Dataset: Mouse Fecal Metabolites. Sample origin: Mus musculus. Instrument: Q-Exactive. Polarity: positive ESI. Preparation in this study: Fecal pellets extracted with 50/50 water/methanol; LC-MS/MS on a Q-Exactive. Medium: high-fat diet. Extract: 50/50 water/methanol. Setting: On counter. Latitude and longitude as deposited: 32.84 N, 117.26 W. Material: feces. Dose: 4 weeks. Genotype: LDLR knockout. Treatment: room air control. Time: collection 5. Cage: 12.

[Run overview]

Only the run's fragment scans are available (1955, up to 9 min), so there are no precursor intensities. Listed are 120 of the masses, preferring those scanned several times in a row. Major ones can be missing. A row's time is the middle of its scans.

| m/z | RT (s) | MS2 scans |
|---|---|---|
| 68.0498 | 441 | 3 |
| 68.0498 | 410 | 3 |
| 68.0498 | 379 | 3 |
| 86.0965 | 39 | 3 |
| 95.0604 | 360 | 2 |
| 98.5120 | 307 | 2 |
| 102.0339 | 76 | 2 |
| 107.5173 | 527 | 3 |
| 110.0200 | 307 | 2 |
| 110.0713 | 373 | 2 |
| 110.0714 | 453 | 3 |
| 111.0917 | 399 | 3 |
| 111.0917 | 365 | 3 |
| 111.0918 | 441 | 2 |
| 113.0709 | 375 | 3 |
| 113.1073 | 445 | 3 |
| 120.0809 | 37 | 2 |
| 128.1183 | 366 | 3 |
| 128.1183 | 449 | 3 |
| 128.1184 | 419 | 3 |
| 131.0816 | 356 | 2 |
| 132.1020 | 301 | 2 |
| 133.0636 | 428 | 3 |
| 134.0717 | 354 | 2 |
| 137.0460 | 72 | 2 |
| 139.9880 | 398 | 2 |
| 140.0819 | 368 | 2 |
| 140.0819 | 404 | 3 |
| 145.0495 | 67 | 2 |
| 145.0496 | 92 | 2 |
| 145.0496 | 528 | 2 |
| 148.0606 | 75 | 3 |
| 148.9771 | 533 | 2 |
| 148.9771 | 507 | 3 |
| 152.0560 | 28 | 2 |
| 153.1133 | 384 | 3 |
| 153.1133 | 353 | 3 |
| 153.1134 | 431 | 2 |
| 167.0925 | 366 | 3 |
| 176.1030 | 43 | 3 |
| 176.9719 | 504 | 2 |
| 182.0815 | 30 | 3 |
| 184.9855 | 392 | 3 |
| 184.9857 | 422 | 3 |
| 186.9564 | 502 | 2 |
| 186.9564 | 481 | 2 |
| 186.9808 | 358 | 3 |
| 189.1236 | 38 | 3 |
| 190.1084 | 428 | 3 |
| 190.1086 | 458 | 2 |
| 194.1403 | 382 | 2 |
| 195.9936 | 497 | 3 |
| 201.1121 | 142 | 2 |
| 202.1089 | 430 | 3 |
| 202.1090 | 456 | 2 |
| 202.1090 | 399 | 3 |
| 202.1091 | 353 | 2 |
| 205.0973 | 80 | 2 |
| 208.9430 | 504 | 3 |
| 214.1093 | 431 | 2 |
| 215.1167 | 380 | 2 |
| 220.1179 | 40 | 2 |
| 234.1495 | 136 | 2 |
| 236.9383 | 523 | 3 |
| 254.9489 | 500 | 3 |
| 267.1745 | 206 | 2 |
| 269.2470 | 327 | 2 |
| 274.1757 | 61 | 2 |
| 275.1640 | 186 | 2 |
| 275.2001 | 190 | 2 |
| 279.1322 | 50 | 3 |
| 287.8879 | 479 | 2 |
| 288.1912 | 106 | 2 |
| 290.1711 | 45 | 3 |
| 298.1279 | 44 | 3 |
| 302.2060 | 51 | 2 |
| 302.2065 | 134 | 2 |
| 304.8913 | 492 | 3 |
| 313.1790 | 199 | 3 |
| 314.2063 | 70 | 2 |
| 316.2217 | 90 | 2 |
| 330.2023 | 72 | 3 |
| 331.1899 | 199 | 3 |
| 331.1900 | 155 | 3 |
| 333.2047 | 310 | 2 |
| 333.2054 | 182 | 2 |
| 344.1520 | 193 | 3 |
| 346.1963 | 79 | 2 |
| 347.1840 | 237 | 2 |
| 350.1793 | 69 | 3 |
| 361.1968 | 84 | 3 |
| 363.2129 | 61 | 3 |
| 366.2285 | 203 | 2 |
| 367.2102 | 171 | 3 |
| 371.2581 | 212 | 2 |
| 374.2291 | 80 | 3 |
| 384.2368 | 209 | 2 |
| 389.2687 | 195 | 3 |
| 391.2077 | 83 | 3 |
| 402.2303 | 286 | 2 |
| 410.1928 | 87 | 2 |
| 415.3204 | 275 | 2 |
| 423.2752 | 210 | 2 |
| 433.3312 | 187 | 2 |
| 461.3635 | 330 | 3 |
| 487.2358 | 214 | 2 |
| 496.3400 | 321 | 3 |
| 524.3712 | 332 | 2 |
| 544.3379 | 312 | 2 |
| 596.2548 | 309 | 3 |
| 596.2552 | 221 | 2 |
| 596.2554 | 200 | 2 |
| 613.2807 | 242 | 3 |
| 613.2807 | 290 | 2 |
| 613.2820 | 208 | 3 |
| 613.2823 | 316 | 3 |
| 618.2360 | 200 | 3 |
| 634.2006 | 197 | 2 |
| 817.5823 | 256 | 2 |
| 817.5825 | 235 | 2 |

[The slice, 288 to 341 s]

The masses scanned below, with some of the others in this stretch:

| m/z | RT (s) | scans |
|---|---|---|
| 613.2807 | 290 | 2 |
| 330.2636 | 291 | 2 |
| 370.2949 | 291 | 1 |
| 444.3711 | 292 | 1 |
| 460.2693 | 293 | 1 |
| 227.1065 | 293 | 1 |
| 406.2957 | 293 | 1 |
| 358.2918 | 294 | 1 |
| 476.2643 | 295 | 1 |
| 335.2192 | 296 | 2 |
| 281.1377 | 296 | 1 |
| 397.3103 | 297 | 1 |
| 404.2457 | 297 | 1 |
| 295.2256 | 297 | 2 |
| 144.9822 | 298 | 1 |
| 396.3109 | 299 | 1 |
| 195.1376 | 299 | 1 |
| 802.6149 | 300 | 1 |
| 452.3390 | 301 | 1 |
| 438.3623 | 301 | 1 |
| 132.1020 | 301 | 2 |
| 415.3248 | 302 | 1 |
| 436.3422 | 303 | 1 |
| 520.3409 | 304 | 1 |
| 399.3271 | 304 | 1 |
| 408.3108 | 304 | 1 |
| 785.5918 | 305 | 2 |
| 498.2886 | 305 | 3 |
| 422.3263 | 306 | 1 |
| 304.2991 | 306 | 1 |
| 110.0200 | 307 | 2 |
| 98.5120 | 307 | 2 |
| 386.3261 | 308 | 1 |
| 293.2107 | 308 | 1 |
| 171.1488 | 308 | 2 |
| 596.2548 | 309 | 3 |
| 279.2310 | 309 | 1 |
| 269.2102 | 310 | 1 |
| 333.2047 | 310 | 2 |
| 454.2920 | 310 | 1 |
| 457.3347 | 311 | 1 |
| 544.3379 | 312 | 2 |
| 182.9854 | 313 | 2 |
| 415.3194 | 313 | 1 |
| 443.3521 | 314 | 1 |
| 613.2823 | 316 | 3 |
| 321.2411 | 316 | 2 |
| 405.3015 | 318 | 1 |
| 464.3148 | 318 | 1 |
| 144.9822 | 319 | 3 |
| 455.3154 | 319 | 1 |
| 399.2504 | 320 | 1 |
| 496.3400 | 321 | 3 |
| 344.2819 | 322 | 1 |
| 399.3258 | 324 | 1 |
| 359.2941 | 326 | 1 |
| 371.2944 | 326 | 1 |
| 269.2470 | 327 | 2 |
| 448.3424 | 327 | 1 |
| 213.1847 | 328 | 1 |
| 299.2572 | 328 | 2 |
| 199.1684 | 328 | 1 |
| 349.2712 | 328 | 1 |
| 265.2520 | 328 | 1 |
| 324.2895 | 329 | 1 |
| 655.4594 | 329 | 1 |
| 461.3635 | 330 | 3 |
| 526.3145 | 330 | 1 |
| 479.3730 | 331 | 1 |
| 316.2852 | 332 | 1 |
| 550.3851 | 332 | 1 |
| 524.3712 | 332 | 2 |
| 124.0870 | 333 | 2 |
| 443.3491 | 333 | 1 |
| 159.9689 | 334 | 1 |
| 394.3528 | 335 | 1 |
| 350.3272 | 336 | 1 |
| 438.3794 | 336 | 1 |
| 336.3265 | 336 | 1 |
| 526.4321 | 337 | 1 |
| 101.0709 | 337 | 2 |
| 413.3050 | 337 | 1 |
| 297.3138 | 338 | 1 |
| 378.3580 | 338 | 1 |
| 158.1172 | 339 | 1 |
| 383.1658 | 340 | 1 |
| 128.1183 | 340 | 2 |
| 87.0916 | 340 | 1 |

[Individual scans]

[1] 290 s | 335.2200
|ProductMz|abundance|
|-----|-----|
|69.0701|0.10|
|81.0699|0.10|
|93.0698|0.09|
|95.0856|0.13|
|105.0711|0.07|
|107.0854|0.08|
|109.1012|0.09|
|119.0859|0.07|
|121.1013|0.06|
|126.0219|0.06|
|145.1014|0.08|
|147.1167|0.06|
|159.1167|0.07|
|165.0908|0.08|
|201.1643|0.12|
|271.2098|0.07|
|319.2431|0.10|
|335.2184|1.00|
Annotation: Tentative composition C18H32NaO4+.

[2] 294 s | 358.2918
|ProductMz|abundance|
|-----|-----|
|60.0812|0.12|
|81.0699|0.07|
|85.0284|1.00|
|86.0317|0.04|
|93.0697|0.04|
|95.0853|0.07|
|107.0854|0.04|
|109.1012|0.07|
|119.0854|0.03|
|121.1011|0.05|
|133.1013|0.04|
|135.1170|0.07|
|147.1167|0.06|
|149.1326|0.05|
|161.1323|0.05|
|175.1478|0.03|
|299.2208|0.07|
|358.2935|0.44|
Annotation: Fragments: 95.0853 C7H11+, 85.0284 C4H5O2+, 81.0699 C6H9+, 60.0812 C3H10N+. Composition C20H40NO4+; not identified further. Likely class: Fatty Acyls.

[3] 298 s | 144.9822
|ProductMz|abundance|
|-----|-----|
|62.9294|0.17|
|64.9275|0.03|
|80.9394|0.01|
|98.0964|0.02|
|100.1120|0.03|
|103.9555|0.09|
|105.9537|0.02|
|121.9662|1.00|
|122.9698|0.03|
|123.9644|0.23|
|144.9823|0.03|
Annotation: Likely inorganic or metal-containing ion.

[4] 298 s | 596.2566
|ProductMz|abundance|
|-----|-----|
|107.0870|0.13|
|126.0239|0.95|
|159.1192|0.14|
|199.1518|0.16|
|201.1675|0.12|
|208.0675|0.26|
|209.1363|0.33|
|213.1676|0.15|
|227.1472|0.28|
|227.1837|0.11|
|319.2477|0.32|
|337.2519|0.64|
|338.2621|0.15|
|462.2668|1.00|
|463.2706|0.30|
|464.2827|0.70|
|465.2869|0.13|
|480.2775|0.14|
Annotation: Fragments: 464.2827 C22H42NO9+, 462.2668 C22H40NO9+, 337.2519 C24H33O+. [M+H]+ of C26H45NO10S2; a weak lead is 3-Sulfocholyltaurine, CC(CCC(=O)NCCS(=O)(=O)O)C1CCC2C3C(O)CC4CC(OS(=O)(=O)O)CCC4(C)C3CC(O)C12C or something close to it.
Candidates for C26H45NO10S2 [M+H]+, with the chance of each:
- 3-Sulfocholyltaurine, CC(CCC(=O)NCCS(=O)(=O)O)C1CCC2C3C(O)CC4CC(OS(=O)(=O)O)CCC4(C)C3CC(O)C12C (0.18)
- CC(CCC(=O)NCCS(=O)(=O)O)C1CCC2C3C(OS(=O)(=O)O)CC4CC(O)CCC4(C)C3CC(O)C12C (0.09)
- CC(CCC(=O)NCCS(=O)(=O)O)C1CCC2C3C(OS(=O)(=O)O)C(O)C4CC(O)CCC4(C)C3CCC12C (0.05)
- something else (0.68)

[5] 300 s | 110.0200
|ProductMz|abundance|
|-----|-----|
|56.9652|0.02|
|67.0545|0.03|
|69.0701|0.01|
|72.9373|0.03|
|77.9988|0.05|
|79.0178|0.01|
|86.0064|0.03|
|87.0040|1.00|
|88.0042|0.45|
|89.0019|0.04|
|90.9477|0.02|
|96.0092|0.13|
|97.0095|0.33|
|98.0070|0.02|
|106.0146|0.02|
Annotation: Likely inorganic or metal-containing ion. This scan alone may not settle the call.

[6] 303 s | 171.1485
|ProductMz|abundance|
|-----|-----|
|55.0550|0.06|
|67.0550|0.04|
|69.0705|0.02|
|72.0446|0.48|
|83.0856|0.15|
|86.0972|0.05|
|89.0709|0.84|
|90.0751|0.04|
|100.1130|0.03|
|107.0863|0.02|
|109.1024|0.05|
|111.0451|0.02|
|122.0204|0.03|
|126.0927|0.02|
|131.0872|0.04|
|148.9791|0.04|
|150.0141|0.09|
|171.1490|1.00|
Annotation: Assigned product ions: 89.0709 C3H9N2O+, 83.0856 C6H11+, 72.0446 C3H6NO+, 55.0550 C4H7+. Tentatively 3-Cyclohexyl-1,1-dimethylurea, CN(C)C(=O)NC1CCCCC1 (C9H18N2O, [M+H]+).
Candidates for C9H18N2O [M+H]+, with the chance of each:
- 3-Cyclohexyl-1,1-dimethylurea, CN(C)C(=O)NC1CCCCC1 (0.62)
- something else (0.38)

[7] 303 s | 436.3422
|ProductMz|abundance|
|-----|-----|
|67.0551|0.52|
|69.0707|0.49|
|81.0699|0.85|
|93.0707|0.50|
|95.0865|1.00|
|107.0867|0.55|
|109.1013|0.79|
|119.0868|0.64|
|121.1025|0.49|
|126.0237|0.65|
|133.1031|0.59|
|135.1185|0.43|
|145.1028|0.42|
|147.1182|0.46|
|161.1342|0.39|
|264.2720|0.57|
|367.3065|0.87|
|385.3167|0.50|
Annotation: Peaks explained: 119.0868 C9H11+, 109.1013 C8H13+, 95.0865 C7H11+, 81.0699 C6H9+. Tentative composition C26H46NO4+.

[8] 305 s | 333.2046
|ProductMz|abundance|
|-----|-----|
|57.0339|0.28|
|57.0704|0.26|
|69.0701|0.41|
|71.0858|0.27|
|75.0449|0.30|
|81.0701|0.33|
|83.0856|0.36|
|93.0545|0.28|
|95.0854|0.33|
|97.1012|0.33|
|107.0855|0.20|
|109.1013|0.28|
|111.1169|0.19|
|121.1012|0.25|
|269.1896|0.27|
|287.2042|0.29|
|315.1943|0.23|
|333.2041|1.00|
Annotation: Composition C18H30NaO4+; not identified further. Another ion of the same compound would help confirm this.

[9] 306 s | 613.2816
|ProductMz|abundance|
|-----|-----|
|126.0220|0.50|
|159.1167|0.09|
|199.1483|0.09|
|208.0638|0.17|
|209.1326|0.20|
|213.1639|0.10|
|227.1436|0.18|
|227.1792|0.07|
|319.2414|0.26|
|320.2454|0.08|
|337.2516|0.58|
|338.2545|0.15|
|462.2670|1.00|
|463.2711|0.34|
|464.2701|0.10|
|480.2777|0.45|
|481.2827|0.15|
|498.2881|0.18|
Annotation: Fragments: 498.2881 C23H48NO6S2+, 462.2670 C22H40NO9+, 227.1436 C16H19O+, 213.1639 C16H21+, 208.0638 C7H14NO4S+, 126.0220 C2H8NO3S+. [M+NH4]+ of C26H45NO10S2; a weak lead is 3-Sulfocholyltaurine, CC(CCC(=O)NCCS(=O)(=O)O)C1CCC2C3C(O)CC4CC(OS(=O)(=O)O)CCC4(C)C3CC(O)C12C or something close to it.
Candidates for C26H45NO10S2 [M+NH4]+, with the chance of each:
- 3-Sulfocholyltaurine, CC(CCC(=O)NCCS(=O)(=O)O)C1CCC2C3C(O)CC4CC(OS(=O)(=O)O)CCC4(C)C3CC(O)C12C (0.28)
- CC(CCC(=O)NCCS(=O)(=O)O)C1CCC2C3C(OS(=O)(=O)O)CC4CC(O)CCC4(C)C3CC(O)C12C (0.14)
- CC(CCC(=O)NCCS(=O)(=O)O)C1CCC2C3C(O)CC4CC(O)CCC4(C)C3CC(OS(=O)(=O)O)C12C (in silico) (0.03)
- something else (0.55)

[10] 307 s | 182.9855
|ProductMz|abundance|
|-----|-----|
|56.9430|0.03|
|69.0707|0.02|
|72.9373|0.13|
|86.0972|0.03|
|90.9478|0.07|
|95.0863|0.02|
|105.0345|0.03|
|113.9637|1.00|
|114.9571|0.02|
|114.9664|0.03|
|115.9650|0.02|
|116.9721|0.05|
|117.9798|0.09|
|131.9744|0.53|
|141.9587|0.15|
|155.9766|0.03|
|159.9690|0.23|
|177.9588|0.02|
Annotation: Likely inorganic or metal-containing ion.

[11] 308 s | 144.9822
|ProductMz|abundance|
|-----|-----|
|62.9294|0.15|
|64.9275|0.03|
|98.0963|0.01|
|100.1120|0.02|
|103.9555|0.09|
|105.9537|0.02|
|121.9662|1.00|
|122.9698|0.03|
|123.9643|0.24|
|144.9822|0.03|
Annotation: Likely inorganic or metal-containing ion.

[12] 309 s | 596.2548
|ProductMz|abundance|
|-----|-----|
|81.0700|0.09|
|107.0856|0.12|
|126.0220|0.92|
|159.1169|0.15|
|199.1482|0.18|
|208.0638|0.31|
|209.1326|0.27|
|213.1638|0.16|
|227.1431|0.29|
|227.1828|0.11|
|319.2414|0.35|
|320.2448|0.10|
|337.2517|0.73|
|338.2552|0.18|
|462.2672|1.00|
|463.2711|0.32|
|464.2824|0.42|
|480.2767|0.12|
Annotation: Assigned product ions: 464.2824 C22H42NO9+, 337.2517 C24H33O+, 319.2414 C24H31+, 227.1431 C16H19O+, 208.0638 C7H14NO4S+, 126.0220 C2H8NO3S+. [M+H]+ of C26H45NO10S2; a weak lead is 3-Sulfocholyltaurine, CC(CCC(=O)NCCS(=O)(=O)O)C1CCC2C3C(O)CC4CC(OS(=O)(=O)O)CCC4(C)C3CC(O)C12C or something close to it.
Candidates for C26H45NO10S2 [M+H]+, with the chance of each:
- 3-Sulfocholyltaurine, CC(CCC(=O)NCCS(=O)(=O)O)C1CCC2C3C(O)CC4CC(OS(=O)(=O)O)CCC4(C)C3CC(O)C12C (0.17)
- CC(CCC(=O)NCCS(=O)(=O)O)C1CCC2C3C(OS(=O)(=O)O)CC4CC(O)CCC4(C)C3CC(O)C12C (0.09)
- CC(CCC(=O)NCCS(=O)(=O)O)C1CCC2C3C(OS(=O)(=O)O)C(O)C4CC(O)CCC4(C)C3CCC12C (0.05)
- something else (0.69)

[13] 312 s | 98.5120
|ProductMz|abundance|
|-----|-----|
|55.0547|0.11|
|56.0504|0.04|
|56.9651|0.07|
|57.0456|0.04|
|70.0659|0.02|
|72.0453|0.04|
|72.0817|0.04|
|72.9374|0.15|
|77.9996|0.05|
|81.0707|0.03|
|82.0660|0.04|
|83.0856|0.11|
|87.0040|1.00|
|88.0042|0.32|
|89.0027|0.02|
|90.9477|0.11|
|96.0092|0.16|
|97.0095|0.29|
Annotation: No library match. Formula: undetermined.

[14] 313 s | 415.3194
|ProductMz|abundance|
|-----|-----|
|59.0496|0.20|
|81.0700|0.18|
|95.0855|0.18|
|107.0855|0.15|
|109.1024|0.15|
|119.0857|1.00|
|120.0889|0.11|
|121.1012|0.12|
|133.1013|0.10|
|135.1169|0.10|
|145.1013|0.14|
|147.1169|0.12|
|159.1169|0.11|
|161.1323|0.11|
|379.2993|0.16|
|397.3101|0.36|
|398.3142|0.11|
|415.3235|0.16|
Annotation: Assigned product ions: 397.3101 C27H41O2+, 379.2993 C27H39O+, 119.0857 C9H11+, 107.0855 C8H11+, 95.0855 C7H11+, 81.0700 C6H9+. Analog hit: Asiatic Acid | CC1CCC2(C(=O)O)CCC3(C)C(=CCC4C5(C)CC(O)C(O)C(C)(CO)C5CCC43C)C2C1C | [M+H-H2O]+ | delta -56.0262 | -C3H4O. 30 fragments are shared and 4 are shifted. That gives C27H43O3+. The scaffold is a hypothesis.

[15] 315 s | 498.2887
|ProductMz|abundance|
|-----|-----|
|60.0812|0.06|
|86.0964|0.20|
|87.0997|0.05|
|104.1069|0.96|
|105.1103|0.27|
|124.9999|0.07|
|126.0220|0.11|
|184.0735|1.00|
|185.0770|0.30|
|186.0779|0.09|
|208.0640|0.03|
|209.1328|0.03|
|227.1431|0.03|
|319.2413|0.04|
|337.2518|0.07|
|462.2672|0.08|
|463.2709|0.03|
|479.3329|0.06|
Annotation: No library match. Formula: undetermined. By mass alone: 104.1069 C5H14NO+, 86.0964 C5H12N+, 60.0812 C3H10N+. Often a marker: 104.1069 (choline); isomers are possible.

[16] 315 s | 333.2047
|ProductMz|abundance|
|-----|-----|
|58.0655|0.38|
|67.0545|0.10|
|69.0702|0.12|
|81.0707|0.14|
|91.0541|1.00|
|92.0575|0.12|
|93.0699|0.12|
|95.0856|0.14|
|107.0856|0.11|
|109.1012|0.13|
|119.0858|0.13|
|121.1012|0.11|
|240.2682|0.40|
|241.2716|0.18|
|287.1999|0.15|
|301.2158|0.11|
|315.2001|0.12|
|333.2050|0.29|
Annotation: Assigned ions: 287.1999 C19H27O2+, 91.0541 C7H7+. Tentative composition C20H29O4+.

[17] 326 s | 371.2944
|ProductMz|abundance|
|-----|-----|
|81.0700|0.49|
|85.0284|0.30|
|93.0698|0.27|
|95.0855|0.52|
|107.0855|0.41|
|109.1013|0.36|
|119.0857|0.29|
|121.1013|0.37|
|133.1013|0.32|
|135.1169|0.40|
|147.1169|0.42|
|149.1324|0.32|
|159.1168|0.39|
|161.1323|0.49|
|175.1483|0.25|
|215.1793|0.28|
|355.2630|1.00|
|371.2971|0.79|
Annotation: Assigned ions: 355.2630 C24H35O2+, 161.1323 C12H17+, 95.0855 C7H11+, 81.0700 C6H9+. Composition C25H39O2+; not identified further. Likely class: Steroids and steroid derivatives.

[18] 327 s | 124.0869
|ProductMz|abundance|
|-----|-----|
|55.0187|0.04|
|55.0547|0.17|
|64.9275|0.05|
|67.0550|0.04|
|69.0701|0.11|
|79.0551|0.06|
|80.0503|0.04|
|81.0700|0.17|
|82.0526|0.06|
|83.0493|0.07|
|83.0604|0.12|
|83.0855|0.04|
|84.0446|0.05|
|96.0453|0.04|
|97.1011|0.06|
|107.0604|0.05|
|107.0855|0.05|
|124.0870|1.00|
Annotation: Fragment formulas: 83.0604 C4H7N2+, 55.0547 C4H7+. Composition C6H10N3+; not identified further.

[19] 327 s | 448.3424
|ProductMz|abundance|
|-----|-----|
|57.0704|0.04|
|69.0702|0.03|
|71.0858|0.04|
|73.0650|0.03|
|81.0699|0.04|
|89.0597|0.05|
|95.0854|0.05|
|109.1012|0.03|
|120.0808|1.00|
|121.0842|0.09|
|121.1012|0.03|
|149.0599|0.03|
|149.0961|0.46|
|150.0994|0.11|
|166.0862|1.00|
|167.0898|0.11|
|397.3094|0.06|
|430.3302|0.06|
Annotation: Fragments: 166.0862 C9H12NO2+, 120.0808 C8H10N+. Composition C27H46NO4+; not identified further.

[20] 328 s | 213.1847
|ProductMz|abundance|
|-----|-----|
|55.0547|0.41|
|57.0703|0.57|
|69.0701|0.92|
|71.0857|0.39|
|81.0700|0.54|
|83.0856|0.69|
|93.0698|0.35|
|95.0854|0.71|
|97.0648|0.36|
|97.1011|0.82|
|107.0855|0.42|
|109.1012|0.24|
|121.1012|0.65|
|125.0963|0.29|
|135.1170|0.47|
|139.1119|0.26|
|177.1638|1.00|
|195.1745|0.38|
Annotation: Assigned product ions: 177.1638 C13H21+, 69.0701 C5H9+. Composition C13H25O2+; not identified further.
Candidates, with the chance of each:
- 13-Hydroxytridecanoic acid, O=C(O)CCCCCCCCCCCCO as [M+H-H2O]+ (0.04)
- delta-Tridecalactone, CCCCCCCCC1CCCC(=O)O1 as [M+H]+ (0.04)
- 8-hydroxytridecanoic acid, CCCCCC(O)CCCCCCC(=O)O as [M+H-H2O]+ (0.03)
- something else (0.89)

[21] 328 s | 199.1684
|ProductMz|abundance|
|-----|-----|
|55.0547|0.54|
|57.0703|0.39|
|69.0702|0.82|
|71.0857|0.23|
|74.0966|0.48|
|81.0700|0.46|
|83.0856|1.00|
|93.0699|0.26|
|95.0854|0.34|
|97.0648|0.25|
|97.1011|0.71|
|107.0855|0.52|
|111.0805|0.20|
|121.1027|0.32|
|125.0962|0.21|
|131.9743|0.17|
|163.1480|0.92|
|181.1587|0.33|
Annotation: Fragment formulas: 163.1480 C12H19+, 97.1011 C7H13+, 83.0856 C6H11+, 69.0702 C5H9+. Composition C12H23O2+; not identified further.

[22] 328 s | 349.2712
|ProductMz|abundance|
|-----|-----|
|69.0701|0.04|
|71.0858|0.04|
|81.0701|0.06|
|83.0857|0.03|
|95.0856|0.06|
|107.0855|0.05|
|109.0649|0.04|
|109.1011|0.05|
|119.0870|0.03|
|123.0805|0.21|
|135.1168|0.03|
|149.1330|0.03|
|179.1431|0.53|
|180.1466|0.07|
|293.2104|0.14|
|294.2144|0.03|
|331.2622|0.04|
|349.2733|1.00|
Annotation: Assigned product ions: 293.2104 C18H29O3+, 179.1431 C12H19O+, 123.0805 C8H11O+, 109.1011 C8H13+, 95.0856 C7H11+, 81.0701 C6H9+. Tentative composition C22H37O3+.
Candidates for C22H36O3 [M+H]+, with the chance of each:
- CCCC=Cc1oc(CCCCCCCCCCC(=O)O)c(C)c1C (0.09)
- 12,15-Epoxy-13,14-dimethyleicosa-10,12,14-trienoic acid, CCCCCc1oc(C=CCCCCCCCCC(=O)O)c(C)c1C (0.07)
- something else (0.84)

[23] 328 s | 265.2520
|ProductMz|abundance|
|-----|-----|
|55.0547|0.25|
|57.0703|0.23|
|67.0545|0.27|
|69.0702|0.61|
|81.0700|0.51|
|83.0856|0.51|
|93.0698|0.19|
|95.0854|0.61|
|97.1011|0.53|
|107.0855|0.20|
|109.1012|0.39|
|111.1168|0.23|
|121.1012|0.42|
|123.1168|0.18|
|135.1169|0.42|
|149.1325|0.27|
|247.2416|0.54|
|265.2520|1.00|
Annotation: Fragments: 247.2416 C18H31+, 95.0854 C7H11+, 69.0702 C5H9+. Composition C18H33O+; not identified further. Likely class: Fatty Acyls.

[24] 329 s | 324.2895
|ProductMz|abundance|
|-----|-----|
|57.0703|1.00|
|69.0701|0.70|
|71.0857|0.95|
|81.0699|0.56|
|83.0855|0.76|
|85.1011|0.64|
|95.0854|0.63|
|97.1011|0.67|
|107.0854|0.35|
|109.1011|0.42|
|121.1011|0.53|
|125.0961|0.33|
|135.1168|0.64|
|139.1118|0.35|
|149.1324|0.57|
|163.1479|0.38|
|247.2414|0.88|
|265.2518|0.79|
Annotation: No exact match. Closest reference: FA 18:1 amide ([M+H]+ 282.2791), shifted by +42.0106 (+C2H2O). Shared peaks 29, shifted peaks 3. Ion C20H38NO2+, neutral C20H37NO2. Suggests an acetyl group added. The formula is firmer than the structure.

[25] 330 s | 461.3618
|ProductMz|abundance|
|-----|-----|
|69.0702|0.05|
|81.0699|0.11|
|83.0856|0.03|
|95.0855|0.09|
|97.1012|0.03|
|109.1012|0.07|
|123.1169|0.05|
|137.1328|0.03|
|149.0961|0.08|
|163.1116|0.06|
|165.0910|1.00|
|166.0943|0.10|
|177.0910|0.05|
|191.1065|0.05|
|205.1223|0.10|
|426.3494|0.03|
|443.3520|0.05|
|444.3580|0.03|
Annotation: Assigned product ions: 205.1223 C13H17O2+, 165.0910 C10H13O2+, 81.0699 C6H9+. Composition C29H49O4+; not identified further.

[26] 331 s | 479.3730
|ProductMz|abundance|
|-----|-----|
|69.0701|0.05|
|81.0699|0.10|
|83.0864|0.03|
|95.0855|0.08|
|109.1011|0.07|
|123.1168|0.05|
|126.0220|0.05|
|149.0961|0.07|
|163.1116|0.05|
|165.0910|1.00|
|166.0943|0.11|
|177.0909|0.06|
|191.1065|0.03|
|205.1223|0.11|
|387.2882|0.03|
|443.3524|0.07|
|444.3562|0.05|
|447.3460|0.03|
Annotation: Fragments: 205.1223 C13H17O2+, 165.0910 C10H13O2+, 149.0961 C10H13O+, 109.1011 C8H13+, 95.0855 C7H11+, 81.0699 C6H9+. Ion C29H51O5+, likely [M+H]+ of C29H50O5; structure open.

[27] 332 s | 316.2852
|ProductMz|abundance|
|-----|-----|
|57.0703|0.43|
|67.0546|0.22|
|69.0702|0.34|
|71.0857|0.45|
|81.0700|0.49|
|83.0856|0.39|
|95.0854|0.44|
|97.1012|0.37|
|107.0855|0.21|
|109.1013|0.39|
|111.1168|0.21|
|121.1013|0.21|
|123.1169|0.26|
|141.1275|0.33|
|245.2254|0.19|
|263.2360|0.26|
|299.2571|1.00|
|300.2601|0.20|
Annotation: Fragments: 299.2571 C18H35O3+, 95.0854 C7H11+, 83.0856 C6H11+, 81.0700 C6H9+, 71.0857 C5H11+, 57.0703 C4H9+. Ion C18H38NO3+, likely [M+NH4]+ of C18H34O3; structure open.
Candidates for C18H34O3 [M+NH4]+, with the chance of each:
- 10-Oxooctadecanoic acid, CCCCCCCCC(=O)CCCCCCCCC(=O)O (0.08)
- 13-oxo-octadecanoic acid, CCCCCC(=O)CCCCCCCCCCCC(=O)O (0.05)
- 9-Oxooctadecanoic acid, CCCCCCCCCC(=O)CCCCCCCC(=O)O (0.05)
- 12-Oxooctadecanoic acid, CCCCCCC(=O)CCCCCCCCCCC(=O)O (0.05)
- 8-oxo-octadecanoic acid, CCCCCCCCCCC(=O)CCCCCCC(=O)O (0.04)
- something else (0.73)

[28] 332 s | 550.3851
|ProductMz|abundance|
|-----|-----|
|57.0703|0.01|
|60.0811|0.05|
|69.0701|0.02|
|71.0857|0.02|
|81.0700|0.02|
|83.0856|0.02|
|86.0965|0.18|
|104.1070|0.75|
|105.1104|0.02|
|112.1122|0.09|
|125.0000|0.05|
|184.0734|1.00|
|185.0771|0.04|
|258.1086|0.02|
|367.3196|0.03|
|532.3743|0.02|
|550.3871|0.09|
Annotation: Assigned ions: 184.0734 C5H15NO4P+, 125.0000 C2H6O4P+, 112.1122 C7H14N+, 104.1070 C5H14NO+, 86.0965 C5H12N+, 60.0811 C3H10N+. [M+H]+ of LPC 20:1, C28H56NO7P (rule-based lipid annotation).

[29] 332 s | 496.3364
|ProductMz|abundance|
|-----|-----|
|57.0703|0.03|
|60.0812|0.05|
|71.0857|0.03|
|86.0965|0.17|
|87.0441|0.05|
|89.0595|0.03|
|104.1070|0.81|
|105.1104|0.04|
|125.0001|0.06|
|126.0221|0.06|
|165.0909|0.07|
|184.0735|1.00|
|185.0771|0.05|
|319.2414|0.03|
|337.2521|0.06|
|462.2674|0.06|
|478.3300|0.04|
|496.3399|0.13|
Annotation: Fragment formulas: 184.0735 C5H15NO4P+, 165.0909 C10H13O2+, 104.1070 C5H14NO+, 86.0965 C5H12N+. Lipid: LPC 16:0 (C24H50NO7P, [M+H]+). Branching and the place of the chain on the backbone are not determined.

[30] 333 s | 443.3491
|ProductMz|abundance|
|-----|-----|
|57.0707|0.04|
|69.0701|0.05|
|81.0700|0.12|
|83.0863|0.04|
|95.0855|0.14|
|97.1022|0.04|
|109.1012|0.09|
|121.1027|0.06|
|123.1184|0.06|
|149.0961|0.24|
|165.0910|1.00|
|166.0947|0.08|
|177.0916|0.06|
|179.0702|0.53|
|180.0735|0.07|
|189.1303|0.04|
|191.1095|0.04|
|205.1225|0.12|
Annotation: Comes out with scan 26, and the two masses fit one molecule, C29H50O5, as [M+H]+ there and [M+H-2H2O]+ here. So this ion is probably C29H47O3+.
Candidates, with the chance of each:
- 13'-carboxy-alpha-tocopherol, Cc1c(C)c2c(c(C)c1O)CCC(C)(CCCC(C)CCCC(C)CCCC(C)C(=O)O)O2 as [M+H-H2O]+ (0.14)
- CC(C)=CCCC(C)=CCCC(C)=CCCC(C)(O)CCc1c(C)c(O)c(C)c(C)c1O as [M+H]+ (0.13)
- something else (0.73)

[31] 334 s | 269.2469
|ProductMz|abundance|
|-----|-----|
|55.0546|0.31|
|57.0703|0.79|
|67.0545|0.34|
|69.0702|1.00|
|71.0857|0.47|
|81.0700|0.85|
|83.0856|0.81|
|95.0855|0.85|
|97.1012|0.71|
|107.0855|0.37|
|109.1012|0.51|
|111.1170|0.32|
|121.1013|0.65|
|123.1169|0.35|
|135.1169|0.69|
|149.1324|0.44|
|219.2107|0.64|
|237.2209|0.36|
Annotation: Assigned product ions: 95.0855 C7H11+, 83.0856 C6H11+, 81.0700 C6H9+, 69.0702 C5H9+. Composition C17H33O2+; not identified further.

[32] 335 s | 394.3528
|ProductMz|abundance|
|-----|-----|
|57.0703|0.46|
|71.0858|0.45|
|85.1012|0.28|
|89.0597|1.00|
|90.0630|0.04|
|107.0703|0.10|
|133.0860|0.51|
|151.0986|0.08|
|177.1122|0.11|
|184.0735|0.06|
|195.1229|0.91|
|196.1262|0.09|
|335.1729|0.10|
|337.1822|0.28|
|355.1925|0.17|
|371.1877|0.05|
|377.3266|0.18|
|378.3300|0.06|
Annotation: Ion C21H48NO5+, likely [M+NH4]+ of C21H44O5; structure open.

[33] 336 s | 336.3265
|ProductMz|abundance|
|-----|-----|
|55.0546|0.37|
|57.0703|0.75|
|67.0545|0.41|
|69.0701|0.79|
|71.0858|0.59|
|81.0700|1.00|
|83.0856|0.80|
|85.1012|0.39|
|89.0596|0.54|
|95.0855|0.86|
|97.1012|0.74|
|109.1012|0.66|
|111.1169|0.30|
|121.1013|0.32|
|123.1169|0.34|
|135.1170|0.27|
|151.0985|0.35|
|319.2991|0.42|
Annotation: Fragments: 97.1012 C7H13+, 95.0855 C7H11+, 83.0856 C6H11+, 81.0700 C6H9+, 69.0701 C5H9+, 57.0703 C4H9+. Composition C22H42NO+; not identified further.

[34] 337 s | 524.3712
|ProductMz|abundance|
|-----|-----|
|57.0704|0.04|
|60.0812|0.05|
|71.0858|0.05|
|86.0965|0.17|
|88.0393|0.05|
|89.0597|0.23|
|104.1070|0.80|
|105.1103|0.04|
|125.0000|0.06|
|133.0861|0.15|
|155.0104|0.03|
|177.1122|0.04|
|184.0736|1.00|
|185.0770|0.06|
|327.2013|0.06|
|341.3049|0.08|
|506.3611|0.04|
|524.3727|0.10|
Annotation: Fragment formulas: 184.0736 C5H15NO4P+, 104.1070 C5H14NO+, 86.0965 C5H12N+. [M+H]+ of LPC 18:0, C26H54NO7P (rule-based lipid annotation).

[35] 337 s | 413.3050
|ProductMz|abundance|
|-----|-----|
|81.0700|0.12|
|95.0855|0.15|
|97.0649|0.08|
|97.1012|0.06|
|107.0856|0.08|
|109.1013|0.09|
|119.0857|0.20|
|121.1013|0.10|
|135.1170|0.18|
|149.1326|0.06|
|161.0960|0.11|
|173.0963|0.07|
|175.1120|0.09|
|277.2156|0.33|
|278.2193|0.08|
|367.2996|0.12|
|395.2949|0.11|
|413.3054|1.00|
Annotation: Fragments: 277.2156 C18H29O2+, 119.0857 C9H11+. Ion C27H41O3+, likely [M+H]+ of C27H40O3; structure open.
Candidates for C27H40O3 [M+H]+, with the chance of each:
- CC(CCCC(C)C1CCC2C3C=CC4=CC(=O)CCC4(C)C3CCC12C)C(=O)O (in silico) (0.15)
- COC(=O)CCCCC(C)C1CCC2C3C=CC4=CC(=O)CCC4(C)C3CCC12C (0.04)
- something else (0.81)

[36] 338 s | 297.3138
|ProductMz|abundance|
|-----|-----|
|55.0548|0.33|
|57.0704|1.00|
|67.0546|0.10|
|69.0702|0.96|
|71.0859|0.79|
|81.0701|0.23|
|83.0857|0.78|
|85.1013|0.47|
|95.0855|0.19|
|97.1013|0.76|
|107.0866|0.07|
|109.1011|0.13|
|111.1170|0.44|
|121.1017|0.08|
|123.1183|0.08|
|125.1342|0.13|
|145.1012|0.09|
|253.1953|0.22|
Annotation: Assigned ions: 71.0859 C5H11+, 69.0702 C5H9+, 57.0704 C4H9+. Composition C20H41O+; not identified further.

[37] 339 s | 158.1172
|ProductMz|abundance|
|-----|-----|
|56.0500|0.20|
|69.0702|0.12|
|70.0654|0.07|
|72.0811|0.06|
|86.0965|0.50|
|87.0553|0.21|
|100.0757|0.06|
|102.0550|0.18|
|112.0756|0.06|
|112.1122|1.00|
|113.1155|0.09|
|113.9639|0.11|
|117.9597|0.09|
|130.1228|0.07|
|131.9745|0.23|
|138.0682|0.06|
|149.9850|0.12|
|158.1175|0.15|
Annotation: Peaks explained: 130.1228 C7H16NO+, 112.1122 C7H14N+, 102.0550 C4H8NO2+, 86.0965 C5H12N+, 69.0702 C5H9+, 56.0500 C3H6N+. Composition C8H16NO2+; not identified further.

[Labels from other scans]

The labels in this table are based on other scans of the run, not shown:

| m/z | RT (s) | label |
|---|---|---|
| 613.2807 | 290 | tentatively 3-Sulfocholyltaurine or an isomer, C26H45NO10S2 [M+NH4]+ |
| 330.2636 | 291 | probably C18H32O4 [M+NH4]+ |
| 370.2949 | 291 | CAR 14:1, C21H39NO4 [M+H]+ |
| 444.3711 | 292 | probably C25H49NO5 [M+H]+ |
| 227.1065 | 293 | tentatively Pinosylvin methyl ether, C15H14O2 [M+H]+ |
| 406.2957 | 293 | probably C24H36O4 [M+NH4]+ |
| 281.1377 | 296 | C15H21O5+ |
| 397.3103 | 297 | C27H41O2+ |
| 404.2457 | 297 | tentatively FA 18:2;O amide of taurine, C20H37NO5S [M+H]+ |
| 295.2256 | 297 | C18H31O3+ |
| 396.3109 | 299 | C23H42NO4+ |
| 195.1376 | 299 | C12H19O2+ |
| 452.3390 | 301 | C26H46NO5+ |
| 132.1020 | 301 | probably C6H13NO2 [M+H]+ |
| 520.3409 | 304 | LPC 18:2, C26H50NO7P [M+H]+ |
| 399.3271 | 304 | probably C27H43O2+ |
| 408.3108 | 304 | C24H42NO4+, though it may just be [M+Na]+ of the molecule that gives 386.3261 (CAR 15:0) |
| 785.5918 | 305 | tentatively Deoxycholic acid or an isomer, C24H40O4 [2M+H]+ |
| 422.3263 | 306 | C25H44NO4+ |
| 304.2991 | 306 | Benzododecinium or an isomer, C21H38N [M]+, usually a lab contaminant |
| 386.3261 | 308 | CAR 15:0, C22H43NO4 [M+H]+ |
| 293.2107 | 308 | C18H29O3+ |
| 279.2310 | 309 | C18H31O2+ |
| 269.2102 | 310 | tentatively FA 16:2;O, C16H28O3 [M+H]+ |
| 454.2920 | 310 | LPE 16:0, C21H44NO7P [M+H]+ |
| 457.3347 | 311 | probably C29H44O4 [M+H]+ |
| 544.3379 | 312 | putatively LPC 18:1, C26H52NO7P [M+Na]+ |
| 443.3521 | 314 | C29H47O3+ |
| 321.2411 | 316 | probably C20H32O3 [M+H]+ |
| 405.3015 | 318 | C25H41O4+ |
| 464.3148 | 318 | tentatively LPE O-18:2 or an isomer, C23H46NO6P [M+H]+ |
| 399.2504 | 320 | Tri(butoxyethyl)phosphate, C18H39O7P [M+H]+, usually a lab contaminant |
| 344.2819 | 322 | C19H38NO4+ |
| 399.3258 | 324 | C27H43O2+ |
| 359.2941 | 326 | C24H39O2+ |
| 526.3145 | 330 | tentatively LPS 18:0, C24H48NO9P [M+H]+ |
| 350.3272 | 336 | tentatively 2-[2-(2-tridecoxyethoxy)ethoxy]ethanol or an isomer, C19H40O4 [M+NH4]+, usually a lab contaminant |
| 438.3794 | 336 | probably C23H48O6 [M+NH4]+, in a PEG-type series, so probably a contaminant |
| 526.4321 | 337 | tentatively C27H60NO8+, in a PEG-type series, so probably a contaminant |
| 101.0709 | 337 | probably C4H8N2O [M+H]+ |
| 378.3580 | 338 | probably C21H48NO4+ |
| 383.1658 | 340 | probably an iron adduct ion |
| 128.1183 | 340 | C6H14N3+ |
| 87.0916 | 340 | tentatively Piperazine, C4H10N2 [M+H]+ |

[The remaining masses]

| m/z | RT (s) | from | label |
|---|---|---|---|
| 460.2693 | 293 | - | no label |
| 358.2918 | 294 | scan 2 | C20H40NO4+ |
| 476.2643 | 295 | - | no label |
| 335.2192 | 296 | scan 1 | tentatively C18H32NaO4+ |
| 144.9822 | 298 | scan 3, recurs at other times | probably an inorganic or metal-containing ion (perhaps background, or a peak's tail) |
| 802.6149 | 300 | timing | probably [2M+NH4]+ of the molecule that gives 785.5918 (tentatively Deoxycholic acid or an isomer) |
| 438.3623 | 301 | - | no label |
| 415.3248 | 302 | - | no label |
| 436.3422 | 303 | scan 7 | tentatively C26H46NO4+ |
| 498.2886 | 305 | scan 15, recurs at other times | no label (perhaps background, or a peak's tail) |
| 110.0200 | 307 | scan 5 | probably an inorganic or metal-containing ion |
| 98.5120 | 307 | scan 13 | no label |
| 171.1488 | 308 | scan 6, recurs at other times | tentatively 3-Cyclohexyl-1,1-dimethylurea, C9H18N2O [M+H]+ (perhaps background, or a peak's tail) |
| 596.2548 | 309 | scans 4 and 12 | tentatively 3-Sulfocholyltaurine or an isomer, C26H45NO10S2 [M+H]+ |
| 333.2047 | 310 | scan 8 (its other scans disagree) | probably C18H30NaO4+ |
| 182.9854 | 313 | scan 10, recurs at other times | probably an inorganic or metal-containing ion (perhaps background, or a peak's tail) |
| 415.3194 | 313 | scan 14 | C27H43O3+ |
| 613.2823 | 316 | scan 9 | tentatively 3-Sulfocholyltaurine or an isomer, C26H45NO10S2 [M+NH4]+ |
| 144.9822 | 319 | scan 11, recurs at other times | probably an inorganic or metal-containing ion (perhaps background, or a peak's tail) |
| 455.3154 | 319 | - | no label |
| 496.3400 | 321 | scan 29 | LPC 16:0, C24H50NO7P [M+H]+ |
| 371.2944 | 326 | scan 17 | C25H39O2+ |
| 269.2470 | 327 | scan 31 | C17H33O2+ |
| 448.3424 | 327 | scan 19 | C27H46NO4+ |
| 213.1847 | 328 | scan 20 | C13H25O2+ |
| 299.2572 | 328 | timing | probably [M+H]+ of the molecule that gives 316.2852 (C18H34O3) |
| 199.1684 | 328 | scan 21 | C12H23O2+ |
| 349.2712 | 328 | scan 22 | tentatively C22H37O3+ |
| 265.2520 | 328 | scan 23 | C18H33O+ |
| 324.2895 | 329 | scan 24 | probably C20H37NO2 [M+H]+ |
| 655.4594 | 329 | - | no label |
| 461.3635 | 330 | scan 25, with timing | probably [M+H-H2O]+ of the molecule that gives 479.3730 (C29H50O5) |
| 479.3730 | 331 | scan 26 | probably C29H50O5 [M+H]+ |
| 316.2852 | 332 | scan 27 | probably C18H34O3 [M+NH4]+ |
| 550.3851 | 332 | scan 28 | LPC 20:1, C28H56NO7P [M+H]+ |
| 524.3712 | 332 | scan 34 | LPC 18:0, C26H54NO7P [M+H]+ |
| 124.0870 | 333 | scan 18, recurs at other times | C6H10N3+ (perhaps background, or a peak's tail) |
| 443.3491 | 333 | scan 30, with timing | probably [M+H-2H2O]+ of the molecule that gives 479.3730 (C29H50O5) |
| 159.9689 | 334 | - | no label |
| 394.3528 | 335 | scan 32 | probably C21H44O5 [M+NH4]+, in a PEG-type series, so probably a contaminant |
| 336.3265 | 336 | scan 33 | C22H42NO+ |
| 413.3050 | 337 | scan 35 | probably C27H40O3 [M+H]+ |
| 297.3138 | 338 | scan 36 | C20H41O+ |
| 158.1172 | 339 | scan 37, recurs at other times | C8H16NO2+ (perhaps background, or a peak's tail) |

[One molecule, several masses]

- At 305 s, 2 masses probably come from one molecule, tentatively Deoxycholic acid or an isomer (C24H40O4): 785.5918 [2M+H]+ and 802.6149 [2M+NH4]+.
- At 331 s, 3 masses probably come from one molecule, C29H50O5: 479.3730 [M+H]+, 461.3635 [M+H-H2O]+ and 443.3491 [M+H-2H2O]+.
- At 332 s, 2 masses probably come from one molecule, C18H34O3: 316.2852 [M+NH4]+ and 299.2572 [M+H]+.